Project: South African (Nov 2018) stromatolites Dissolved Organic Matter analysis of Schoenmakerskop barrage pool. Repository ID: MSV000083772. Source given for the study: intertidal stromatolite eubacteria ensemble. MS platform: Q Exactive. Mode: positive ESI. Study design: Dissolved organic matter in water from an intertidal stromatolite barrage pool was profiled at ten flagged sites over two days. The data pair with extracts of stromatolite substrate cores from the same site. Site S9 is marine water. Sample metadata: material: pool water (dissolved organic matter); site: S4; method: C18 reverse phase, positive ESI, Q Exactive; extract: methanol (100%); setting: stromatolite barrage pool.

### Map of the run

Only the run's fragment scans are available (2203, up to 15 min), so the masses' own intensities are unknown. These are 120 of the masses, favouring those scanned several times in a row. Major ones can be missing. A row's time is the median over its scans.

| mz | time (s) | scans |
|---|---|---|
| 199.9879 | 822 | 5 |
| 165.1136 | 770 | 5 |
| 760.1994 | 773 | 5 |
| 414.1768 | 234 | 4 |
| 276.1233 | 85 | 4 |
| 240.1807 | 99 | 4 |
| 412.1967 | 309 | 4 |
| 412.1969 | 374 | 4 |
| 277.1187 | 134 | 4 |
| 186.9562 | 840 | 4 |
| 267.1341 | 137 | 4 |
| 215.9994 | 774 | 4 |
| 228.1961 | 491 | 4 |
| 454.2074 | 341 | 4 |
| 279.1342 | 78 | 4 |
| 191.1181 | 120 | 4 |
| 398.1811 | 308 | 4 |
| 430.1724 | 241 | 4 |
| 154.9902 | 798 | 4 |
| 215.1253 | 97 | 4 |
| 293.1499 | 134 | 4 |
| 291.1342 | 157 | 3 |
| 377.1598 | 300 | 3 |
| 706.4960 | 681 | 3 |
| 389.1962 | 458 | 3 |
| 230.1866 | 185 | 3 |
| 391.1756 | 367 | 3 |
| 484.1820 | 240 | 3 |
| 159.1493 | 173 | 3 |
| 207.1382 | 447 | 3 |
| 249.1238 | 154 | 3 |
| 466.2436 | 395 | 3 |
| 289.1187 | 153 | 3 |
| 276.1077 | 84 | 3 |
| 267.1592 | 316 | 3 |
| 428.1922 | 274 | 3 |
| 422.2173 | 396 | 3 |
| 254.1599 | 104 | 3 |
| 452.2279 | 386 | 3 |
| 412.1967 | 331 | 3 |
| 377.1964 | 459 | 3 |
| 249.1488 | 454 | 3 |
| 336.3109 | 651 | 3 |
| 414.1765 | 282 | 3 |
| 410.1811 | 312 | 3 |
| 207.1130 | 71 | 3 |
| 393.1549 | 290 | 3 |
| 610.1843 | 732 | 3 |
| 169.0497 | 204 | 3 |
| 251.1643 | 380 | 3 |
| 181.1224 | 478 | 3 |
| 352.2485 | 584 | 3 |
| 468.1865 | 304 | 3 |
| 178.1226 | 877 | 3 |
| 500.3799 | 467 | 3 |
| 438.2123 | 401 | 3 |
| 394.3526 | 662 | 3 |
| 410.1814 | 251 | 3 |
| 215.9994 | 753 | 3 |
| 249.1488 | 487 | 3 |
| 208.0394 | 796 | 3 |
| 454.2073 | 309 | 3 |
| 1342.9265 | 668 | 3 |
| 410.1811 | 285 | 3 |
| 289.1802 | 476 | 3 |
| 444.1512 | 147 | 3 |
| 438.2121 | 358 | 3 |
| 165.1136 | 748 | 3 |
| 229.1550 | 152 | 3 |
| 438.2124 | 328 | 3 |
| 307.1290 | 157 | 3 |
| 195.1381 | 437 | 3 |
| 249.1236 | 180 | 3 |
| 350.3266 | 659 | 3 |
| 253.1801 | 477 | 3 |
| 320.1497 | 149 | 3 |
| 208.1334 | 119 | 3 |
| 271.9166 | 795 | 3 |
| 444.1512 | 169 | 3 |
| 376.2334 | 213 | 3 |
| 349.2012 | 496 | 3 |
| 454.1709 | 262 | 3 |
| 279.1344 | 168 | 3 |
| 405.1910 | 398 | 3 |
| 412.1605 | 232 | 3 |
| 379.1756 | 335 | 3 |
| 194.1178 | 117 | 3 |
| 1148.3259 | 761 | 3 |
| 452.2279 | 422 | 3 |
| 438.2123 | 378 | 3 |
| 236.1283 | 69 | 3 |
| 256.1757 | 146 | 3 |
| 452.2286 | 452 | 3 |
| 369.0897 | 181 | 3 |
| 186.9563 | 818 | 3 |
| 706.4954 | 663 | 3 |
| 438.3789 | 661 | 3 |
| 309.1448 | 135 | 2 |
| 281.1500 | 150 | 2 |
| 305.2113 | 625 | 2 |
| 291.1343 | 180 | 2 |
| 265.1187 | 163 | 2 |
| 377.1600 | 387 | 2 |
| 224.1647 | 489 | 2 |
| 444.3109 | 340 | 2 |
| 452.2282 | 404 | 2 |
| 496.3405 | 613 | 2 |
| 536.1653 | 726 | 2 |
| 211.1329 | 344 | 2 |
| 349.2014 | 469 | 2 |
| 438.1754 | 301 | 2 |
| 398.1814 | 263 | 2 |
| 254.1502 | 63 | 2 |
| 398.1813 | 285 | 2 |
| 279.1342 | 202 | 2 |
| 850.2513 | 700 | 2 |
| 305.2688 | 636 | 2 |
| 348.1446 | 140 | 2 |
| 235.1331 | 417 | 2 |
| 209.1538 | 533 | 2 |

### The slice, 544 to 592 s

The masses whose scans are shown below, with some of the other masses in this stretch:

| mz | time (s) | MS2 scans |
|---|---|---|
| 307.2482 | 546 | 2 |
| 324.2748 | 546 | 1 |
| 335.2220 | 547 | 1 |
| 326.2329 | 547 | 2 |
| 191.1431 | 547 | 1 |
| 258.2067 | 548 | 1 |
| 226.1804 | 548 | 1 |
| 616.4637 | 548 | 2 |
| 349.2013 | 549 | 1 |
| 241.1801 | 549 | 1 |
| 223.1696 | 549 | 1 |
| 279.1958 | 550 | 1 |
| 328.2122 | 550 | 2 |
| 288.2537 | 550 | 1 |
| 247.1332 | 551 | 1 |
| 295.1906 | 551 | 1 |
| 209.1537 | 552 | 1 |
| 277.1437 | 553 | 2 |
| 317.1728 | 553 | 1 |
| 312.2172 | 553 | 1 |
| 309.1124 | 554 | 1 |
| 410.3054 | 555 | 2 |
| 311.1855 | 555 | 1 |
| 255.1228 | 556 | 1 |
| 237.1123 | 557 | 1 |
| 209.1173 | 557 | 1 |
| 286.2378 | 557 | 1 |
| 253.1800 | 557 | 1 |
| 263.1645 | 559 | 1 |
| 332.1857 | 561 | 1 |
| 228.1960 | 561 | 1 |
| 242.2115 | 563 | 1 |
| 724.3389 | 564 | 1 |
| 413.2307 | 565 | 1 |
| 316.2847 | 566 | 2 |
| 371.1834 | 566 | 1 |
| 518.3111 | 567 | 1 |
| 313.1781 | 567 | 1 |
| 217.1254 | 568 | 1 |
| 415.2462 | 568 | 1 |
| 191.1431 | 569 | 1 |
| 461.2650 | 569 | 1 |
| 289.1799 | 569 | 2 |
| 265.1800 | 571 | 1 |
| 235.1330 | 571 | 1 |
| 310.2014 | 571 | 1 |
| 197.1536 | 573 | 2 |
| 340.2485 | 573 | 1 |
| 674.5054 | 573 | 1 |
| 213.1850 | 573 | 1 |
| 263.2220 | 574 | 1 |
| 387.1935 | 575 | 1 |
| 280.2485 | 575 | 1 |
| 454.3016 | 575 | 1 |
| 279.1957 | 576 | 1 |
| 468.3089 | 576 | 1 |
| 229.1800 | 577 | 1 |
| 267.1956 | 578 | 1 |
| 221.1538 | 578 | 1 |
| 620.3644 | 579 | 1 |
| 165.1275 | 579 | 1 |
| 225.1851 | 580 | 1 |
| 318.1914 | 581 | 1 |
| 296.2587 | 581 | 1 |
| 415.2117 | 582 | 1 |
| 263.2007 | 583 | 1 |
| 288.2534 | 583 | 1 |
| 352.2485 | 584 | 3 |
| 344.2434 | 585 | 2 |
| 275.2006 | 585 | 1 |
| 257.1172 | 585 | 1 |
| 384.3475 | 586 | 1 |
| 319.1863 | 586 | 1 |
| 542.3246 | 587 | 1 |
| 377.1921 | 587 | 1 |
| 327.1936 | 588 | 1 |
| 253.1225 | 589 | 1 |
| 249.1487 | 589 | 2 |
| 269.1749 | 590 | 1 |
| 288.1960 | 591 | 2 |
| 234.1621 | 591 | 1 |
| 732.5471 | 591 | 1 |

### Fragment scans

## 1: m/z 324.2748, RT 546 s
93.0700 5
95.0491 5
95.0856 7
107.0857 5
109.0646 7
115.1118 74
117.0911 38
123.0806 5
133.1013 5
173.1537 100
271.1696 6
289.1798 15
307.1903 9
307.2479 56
Ion C16H38NO5+, likely [M+NH4]+ of C16H34O5; structure open.
Chance of each structure for C16H34O5 [M+NH4]+:
- CCCCOCC(C)OCC(C)OCC(C)OCC(C)O, p=0.45
- 3-[3-[3-(3-butoxypropoxy)propoxy]propoxy]propan-1-ol, CCCCOCCCOCCCOCCCOCCCO, p=0.16
- 2-[2-[2-(2-butoxypropoxy)propoxy]propoxy]propan-1-ol, CCCCOC(C)COC(C)COC(C)COC(C)CO, p=0.04
- something else, p=0.35

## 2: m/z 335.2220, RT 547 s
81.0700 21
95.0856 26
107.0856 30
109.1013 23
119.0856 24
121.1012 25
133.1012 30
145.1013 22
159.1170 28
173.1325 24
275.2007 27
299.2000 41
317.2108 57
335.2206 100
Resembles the [M+H-H2O]+ spectrum of Dihydroartemisinin (CC1CCC2C(C)C(O)OC3OC4(C)CCC1C32OO4, m/z 267.1591); the precursor differs by +C5H8. Ion formula C20H31O4+. The link is tentative.

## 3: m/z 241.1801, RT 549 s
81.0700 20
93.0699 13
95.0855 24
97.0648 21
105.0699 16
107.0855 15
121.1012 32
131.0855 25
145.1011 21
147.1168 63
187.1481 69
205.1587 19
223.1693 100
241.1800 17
Composition C14H25O3+; not identified further.

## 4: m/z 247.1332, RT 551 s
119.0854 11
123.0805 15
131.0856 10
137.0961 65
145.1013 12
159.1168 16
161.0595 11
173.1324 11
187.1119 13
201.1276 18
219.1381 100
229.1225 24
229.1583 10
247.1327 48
Composition C15H19O3+; not identified further.

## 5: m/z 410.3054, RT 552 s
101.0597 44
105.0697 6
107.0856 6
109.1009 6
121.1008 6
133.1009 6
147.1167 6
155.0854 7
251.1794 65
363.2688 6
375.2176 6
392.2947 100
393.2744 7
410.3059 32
Composition C27H40NO2+; not identified further.

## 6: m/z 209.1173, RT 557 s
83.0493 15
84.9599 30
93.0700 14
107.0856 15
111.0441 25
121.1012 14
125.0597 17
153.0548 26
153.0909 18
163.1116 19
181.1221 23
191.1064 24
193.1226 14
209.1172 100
Precursor loses H2O to 191.1064, CO to 181.1221, CH2O2 to 163.1116, C4H8 to 153.0548. Composition C12H17O3+; not identified further.

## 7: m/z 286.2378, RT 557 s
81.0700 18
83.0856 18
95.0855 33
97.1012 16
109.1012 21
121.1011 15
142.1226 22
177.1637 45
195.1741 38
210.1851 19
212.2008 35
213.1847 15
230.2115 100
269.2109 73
Composition C16H32NO3+; not identified further.

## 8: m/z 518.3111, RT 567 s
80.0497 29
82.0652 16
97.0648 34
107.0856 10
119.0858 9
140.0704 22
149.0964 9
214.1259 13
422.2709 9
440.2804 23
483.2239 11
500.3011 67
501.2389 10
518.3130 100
Composition C29H44NO7+; not identified further.

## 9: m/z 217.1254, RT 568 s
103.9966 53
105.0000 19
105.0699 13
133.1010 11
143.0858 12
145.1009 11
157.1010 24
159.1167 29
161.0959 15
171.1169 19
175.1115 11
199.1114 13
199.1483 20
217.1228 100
No formula scored well. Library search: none.

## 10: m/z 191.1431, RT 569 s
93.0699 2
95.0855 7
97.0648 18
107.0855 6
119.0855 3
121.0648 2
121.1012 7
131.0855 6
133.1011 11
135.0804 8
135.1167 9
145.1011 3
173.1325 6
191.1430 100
Ion C13H19O+, likely [M+H]+ of C13H18O; structure open.
Chance of each structure for C13H18O [M+H]+:
- 4a,5,6-trimethyl-3,4,5,6-tetrahydronaphthalen-2-one, CC1C=CC2=CC(=O)CCC2(C)C1C, p=0.11
- 4a,6,6-trimethyl-4,5-dihydro-3H-naphthalen-2-one, CC1(C)C=CC2=CC(=O)CCC2(C)C1, p=0.11
- something else, p=0.78

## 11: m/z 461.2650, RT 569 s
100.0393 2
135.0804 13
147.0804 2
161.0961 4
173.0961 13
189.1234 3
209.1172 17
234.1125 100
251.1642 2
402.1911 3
Ion C25H37N2O6+, likely [M+NH4]+ of C25H33NO6; structure open.
Chance of each structure for C25H33NO6 [M+NH4]+:
- CC(C)OCC(O)COc1ccc(C(C)(C)c2ccc(OCC3CNC(=O)O3)cc2)cc1 (in silico), p=0.20
- something else, p=0.80

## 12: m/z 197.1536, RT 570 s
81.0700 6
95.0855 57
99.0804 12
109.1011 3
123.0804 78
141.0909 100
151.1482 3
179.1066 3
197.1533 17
Composition C12H21O2+; not identified further.

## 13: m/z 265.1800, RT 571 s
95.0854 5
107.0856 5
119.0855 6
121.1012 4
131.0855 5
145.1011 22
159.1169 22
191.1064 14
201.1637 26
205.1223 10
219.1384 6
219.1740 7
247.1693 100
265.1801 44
Composition C16H25O3+; not identified further.

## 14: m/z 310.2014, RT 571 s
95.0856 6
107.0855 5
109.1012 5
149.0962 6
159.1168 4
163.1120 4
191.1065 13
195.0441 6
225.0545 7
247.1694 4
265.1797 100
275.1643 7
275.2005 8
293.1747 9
Composition C17H28NO4+; not identified further.

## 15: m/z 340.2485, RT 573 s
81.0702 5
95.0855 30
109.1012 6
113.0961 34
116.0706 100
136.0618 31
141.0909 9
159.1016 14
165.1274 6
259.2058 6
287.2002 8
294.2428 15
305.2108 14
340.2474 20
Ion C19H34NO4+, likely [M+H]+ of C19H33NO4; structure open. Likely class: Carboxylic acids and derivatives.

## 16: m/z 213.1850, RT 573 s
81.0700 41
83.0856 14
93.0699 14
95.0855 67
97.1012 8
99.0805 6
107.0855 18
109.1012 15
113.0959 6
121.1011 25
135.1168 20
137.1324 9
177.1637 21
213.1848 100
Ion C13H25O2+, likely [M+H]+ of C13H24O2; structure open.

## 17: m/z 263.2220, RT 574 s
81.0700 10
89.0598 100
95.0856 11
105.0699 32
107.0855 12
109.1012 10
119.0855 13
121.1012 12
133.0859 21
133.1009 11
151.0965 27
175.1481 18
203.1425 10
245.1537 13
Ion C14H31O4+, likely [M+H]+ of C14H30O4; structure open.
Chance of each structure for C14H30O4 [M+H]+:
- 2-[2-(2-octoxyethoxy)ethoxy]ethanol, CCCCCCCCOCCOCCOCCO, p=0.19
- something else, p=0.81

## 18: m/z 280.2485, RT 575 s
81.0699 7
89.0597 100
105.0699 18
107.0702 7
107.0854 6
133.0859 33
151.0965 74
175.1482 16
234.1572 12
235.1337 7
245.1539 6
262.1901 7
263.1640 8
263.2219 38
Appears at about the same time as scan 17, and the two masses fit one molecule, C14H30O4, as [M+H]+ there and [M+NH4]+ here. Precursor loses NH3 to 263.2219. [M+NH4]+ of C14H30O4; a weak lead is 2-[2-(2-octoxyethoxy)ethoxy]ethanol, CCCCCCCCOCCOCCOCCO or something close to it.
Chance of each structure for C14H30O4 [M+NH4]+:
- 2-[2-(2-octoxyethoxy)ethoxy]ethanol, CCCCCCCCOCCOCCOCCO, p=0.43
- something else, p=0.57

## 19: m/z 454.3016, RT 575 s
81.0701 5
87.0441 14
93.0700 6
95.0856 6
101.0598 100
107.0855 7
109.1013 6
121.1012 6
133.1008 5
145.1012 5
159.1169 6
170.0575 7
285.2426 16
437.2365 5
By mass alone: 109.1013 C8H13+, 107.0855 C8H11+, 101.0598 C5H9O2+, 95.0856 C7H11+, 87.0441 C4H7O2+. Candidate ion formulas, none certain: C21H44NO9+ 0.80. If right, neutral C21H40O9, [M+NH4]+. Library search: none.

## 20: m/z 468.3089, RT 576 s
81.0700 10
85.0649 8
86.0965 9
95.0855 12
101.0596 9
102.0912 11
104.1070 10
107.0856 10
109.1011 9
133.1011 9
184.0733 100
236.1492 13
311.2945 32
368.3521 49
Fragments are those of a lysophosphatidylcholine. Mass fits LPC 14:0, C22H46NO7P, as [M+H]+.

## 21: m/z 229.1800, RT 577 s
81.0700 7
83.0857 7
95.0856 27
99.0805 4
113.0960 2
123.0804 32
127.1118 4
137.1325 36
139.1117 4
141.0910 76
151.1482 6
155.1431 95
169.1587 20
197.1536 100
Ion C13H25O3+, likely [M+H]+ of C13H24O3; structure open.

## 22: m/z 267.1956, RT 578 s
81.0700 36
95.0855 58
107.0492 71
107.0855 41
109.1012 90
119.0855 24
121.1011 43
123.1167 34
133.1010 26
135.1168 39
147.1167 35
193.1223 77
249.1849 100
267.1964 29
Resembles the [M+H]+ spectrum of b-Caryophyllene oxide (C=C1CCC2OC2(C)CCC2C1CC2(C)C, m/z 221.1900); the precursor differs by +CH2O2. So [M+H]+ of C16H26O3. The scaffold is a hypothesis.

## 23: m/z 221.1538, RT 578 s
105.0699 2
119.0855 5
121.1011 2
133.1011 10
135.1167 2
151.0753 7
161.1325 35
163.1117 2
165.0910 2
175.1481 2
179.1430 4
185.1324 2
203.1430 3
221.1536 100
Composition C14H21O2+; not identified further.

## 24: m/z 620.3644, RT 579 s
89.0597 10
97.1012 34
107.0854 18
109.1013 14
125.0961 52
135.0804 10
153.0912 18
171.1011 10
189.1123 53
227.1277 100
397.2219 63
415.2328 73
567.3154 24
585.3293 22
Composition C30H54NO12+; not identified further.

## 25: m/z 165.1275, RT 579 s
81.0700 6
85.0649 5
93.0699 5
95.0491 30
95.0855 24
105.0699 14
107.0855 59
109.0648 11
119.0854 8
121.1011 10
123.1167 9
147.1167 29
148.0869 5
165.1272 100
Composition C11H17O+; not identified further.

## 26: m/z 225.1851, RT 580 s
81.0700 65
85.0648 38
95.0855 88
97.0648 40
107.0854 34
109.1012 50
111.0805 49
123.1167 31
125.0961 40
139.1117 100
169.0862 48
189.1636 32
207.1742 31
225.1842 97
Composition C14H25O2+; not identified further.

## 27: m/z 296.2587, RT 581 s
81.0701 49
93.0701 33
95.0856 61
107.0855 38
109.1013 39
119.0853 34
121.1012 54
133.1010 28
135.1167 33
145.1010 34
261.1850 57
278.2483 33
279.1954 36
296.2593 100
Composition C18H34NO2+; not identified further.

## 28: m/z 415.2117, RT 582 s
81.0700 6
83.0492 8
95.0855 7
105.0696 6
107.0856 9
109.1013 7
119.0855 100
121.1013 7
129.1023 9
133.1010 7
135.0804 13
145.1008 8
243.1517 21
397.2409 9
Composition C24H31O6+; not identified further.

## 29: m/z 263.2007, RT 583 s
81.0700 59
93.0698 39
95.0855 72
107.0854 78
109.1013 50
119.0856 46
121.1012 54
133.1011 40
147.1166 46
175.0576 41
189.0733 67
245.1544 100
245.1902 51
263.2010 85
Precursor loses H2O to 245.1902. Composition C17H27O2+; not identified further.

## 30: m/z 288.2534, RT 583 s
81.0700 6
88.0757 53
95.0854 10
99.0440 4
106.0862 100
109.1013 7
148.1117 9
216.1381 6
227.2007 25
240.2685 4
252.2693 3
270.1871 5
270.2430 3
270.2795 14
Level 3: C16H33NO3 | [M+H]+ | Lauryl diethanolamide or isomer | CCCCCCCCCCCC(=O)N(CCO)CCO Branching and double-bond position are not determined by this spectrum.

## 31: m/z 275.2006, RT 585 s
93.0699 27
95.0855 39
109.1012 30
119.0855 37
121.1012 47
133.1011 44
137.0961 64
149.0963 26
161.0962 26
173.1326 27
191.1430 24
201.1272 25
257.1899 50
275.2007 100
Composition C18H27O2+; not identified further.
Chance of each structure for C18H26O2 [M+H]+:
- CC(=O)CCC=C(C)C=CC1C(C)=CC(=O)CC1(C)C, p=0.06
- CC(=O)C=CC=C(C)C=CC1=C(C)C(O)CCC1(C)C, p=0.04
- CC(=O)C=CC=C(C)C=CC12OC1(C)CCCC2(C)C, p=0.04
- something else, p=0.86

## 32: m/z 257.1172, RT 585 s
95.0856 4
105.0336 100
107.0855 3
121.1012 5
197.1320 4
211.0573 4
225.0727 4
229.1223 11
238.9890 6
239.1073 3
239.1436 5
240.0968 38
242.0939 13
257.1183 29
Composition C16H17O3+; not identified further.

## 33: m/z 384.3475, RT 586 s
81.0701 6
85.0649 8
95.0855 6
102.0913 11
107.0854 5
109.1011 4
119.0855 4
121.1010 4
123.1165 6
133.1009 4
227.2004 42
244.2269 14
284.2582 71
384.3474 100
Ion C23H46NO3+, likely [M+H]+ of C23H45NO3; structure open.
Chance of each structure for C23H45NO3 [M+H]+:
- CCCCCCCCCCCC(=O)OCCN1C(C)(C)CC(O)CC1(C)C (in silico), p=0.20
- something else, p=0.80

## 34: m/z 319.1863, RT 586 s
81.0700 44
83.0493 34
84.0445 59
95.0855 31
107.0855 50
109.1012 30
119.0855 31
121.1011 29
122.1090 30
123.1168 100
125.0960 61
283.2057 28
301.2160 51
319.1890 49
Formula C14H26N2O6 ([M+H]+), rings plus double bonds: 3. No structure assigned.

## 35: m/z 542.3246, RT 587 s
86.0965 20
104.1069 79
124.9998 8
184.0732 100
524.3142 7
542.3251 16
Level 3: LPC 20:5 | C28H48NO7P | [M+H]+.

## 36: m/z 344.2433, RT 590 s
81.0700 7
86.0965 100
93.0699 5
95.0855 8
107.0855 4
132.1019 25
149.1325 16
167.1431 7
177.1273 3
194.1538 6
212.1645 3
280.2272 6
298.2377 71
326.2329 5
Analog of FA 12:2 amide of leucine; mass difference +34.0055, +H2O2. Ion C18H34NO5+, neutral C18H33NO5. Treat the relationship as a lead only.

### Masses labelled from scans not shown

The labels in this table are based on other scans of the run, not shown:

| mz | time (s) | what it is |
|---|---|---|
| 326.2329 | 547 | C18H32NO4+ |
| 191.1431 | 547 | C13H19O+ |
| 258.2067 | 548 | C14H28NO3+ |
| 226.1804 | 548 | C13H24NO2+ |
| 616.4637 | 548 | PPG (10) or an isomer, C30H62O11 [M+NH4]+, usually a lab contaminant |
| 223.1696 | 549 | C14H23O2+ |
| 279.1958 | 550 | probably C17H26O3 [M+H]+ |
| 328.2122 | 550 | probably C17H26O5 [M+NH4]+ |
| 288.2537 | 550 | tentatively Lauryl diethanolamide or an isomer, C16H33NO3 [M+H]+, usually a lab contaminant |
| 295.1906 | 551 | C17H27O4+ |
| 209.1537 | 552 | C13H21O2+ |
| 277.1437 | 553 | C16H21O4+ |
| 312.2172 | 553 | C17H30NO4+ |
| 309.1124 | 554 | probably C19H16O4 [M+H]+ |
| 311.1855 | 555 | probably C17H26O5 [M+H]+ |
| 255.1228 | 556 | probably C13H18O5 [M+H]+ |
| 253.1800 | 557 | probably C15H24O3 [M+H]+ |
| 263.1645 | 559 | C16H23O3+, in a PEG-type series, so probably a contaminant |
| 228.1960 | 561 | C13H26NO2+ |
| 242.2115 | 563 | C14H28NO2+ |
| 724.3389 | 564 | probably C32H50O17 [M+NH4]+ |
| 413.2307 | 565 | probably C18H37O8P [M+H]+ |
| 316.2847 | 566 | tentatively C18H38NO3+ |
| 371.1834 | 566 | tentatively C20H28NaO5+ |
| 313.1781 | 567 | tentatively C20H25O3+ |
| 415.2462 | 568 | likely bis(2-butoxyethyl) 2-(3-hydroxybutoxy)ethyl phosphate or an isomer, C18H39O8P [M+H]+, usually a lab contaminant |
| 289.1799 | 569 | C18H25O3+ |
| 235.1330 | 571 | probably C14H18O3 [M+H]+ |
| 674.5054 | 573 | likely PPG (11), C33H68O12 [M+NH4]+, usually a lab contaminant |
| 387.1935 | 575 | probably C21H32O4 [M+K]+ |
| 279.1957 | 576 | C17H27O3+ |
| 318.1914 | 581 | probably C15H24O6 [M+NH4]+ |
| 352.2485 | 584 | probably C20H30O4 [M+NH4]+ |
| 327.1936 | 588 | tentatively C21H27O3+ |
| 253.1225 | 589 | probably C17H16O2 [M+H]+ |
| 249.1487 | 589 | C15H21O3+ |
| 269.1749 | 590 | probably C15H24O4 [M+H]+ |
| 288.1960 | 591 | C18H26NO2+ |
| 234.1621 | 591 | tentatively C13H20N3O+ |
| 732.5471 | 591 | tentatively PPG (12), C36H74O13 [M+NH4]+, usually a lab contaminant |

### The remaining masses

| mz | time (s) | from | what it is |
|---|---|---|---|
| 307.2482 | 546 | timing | probably [M+H]+ of the molecule that gives 324.2748 (C16H34O5) |
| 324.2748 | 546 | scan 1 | probably C16H34O5 [M+NH4]+ |
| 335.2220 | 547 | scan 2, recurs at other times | C20H31O4+ (perhaps background, or a peak's tail) |
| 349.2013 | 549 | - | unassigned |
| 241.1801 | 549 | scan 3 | C14H25O3+ |
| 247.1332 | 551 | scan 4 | C15H19O3+ |
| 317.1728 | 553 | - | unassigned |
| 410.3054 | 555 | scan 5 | C27H40NO2+ |
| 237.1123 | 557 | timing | probably [M+H-H2O]+ of the molecule that gives 255.1228 (C13H18O5) |
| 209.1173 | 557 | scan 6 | C12H17O3+ |
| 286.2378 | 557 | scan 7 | C16H32NO3+ |
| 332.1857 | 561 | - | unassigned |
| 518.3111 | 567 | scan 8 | C29H44NO7+ |
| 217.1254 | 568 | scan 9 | unassigned |
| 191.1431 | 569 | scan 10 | probably C13H18O [M+H]+ |
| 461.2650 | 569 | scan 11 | probably C25H33NO6 [M+NH4]+ |
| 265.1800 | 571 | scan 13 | C16H25O3+ |
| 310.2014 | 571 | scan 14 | C17H28NO4+ |
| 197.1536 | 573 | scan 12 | C12H21O2+ |
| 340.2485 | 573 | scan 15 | probably C19H33NO4 [M+H]+ |
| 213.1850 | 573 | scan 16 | probably C13H24O2 [M+H]+ |
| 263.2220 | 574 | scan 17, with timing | probably [M+H]+ of the molecule that gives 280.2485 (tentatively 2-[2-(2-octoxyethoxy)ethoxy]ethanol or an isomer), usually a lab contaminant |
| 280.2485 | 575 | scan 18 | tentatively 2-[2-(2-octoxyethoxy)ethoxy]ethanol or an isomer, C14H30O4 [M+NH4]+, usually a lab contaminant |
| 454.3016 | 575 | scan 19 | unassigned |
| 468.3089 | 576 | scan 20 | LPC 14:0, C22H46NO7P [M+H]+ |
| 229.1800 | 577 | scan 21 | probably C13H24O3 [M+H]+ |
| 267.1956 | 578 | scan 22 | probably C16H26O3 [M+H]+ |
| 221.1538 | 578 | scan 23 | C14H21O2+ |
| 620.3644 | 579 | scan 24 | C30H54NO12+ |
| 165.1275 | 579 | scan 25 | C11H17O+ |
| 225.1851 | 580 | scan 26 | C14H25O2+ |
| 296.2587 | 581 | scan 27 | C18H34NO2+ |
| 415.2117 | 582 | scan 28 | C24H31O6+ |
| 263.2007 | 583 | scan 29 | C17H27O2+ |
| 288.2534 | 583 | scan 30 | tentatively Lauryl diethanolamide or an isomer, C16H33NO3 [M+H]+, usually a lab contaminant |
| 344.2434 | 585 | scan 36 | C18H34NO5+ |
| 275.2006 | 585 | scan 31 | C18H27O2+ |
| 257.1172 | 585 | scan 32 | C16H17O3+ |
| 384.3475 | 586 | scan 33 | probably C23H45NO3 [M+H]+ |
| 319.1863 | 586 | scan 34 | probably C14H26N2O6 [M+H]+ |
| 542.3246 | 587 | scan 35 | LPC 20:5, C28H48NO7P [M+H]+ |
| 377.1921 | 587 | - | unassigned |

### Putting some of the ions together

- At 546 s, 2 masses probably come from one molecule, C16H34O5: 324.2748 [M+NH4]+ and 307.2482 [M+H]+.
- At 556 s, 2 masses probably come from one molecule, C13H18O5: 255.1228 [M+H]+ and 237.1123 [M+H-H2O]+.
- At 575 s, 2 masses probably come from one molecule, tentatively 2-[2-(2-octoxyethoxy)ethoxy]ethanol or an isomer (C14H30O4), usually a lab contaminant: 280.2485 [M+NH4]+ and 263.2220 [M+H]+.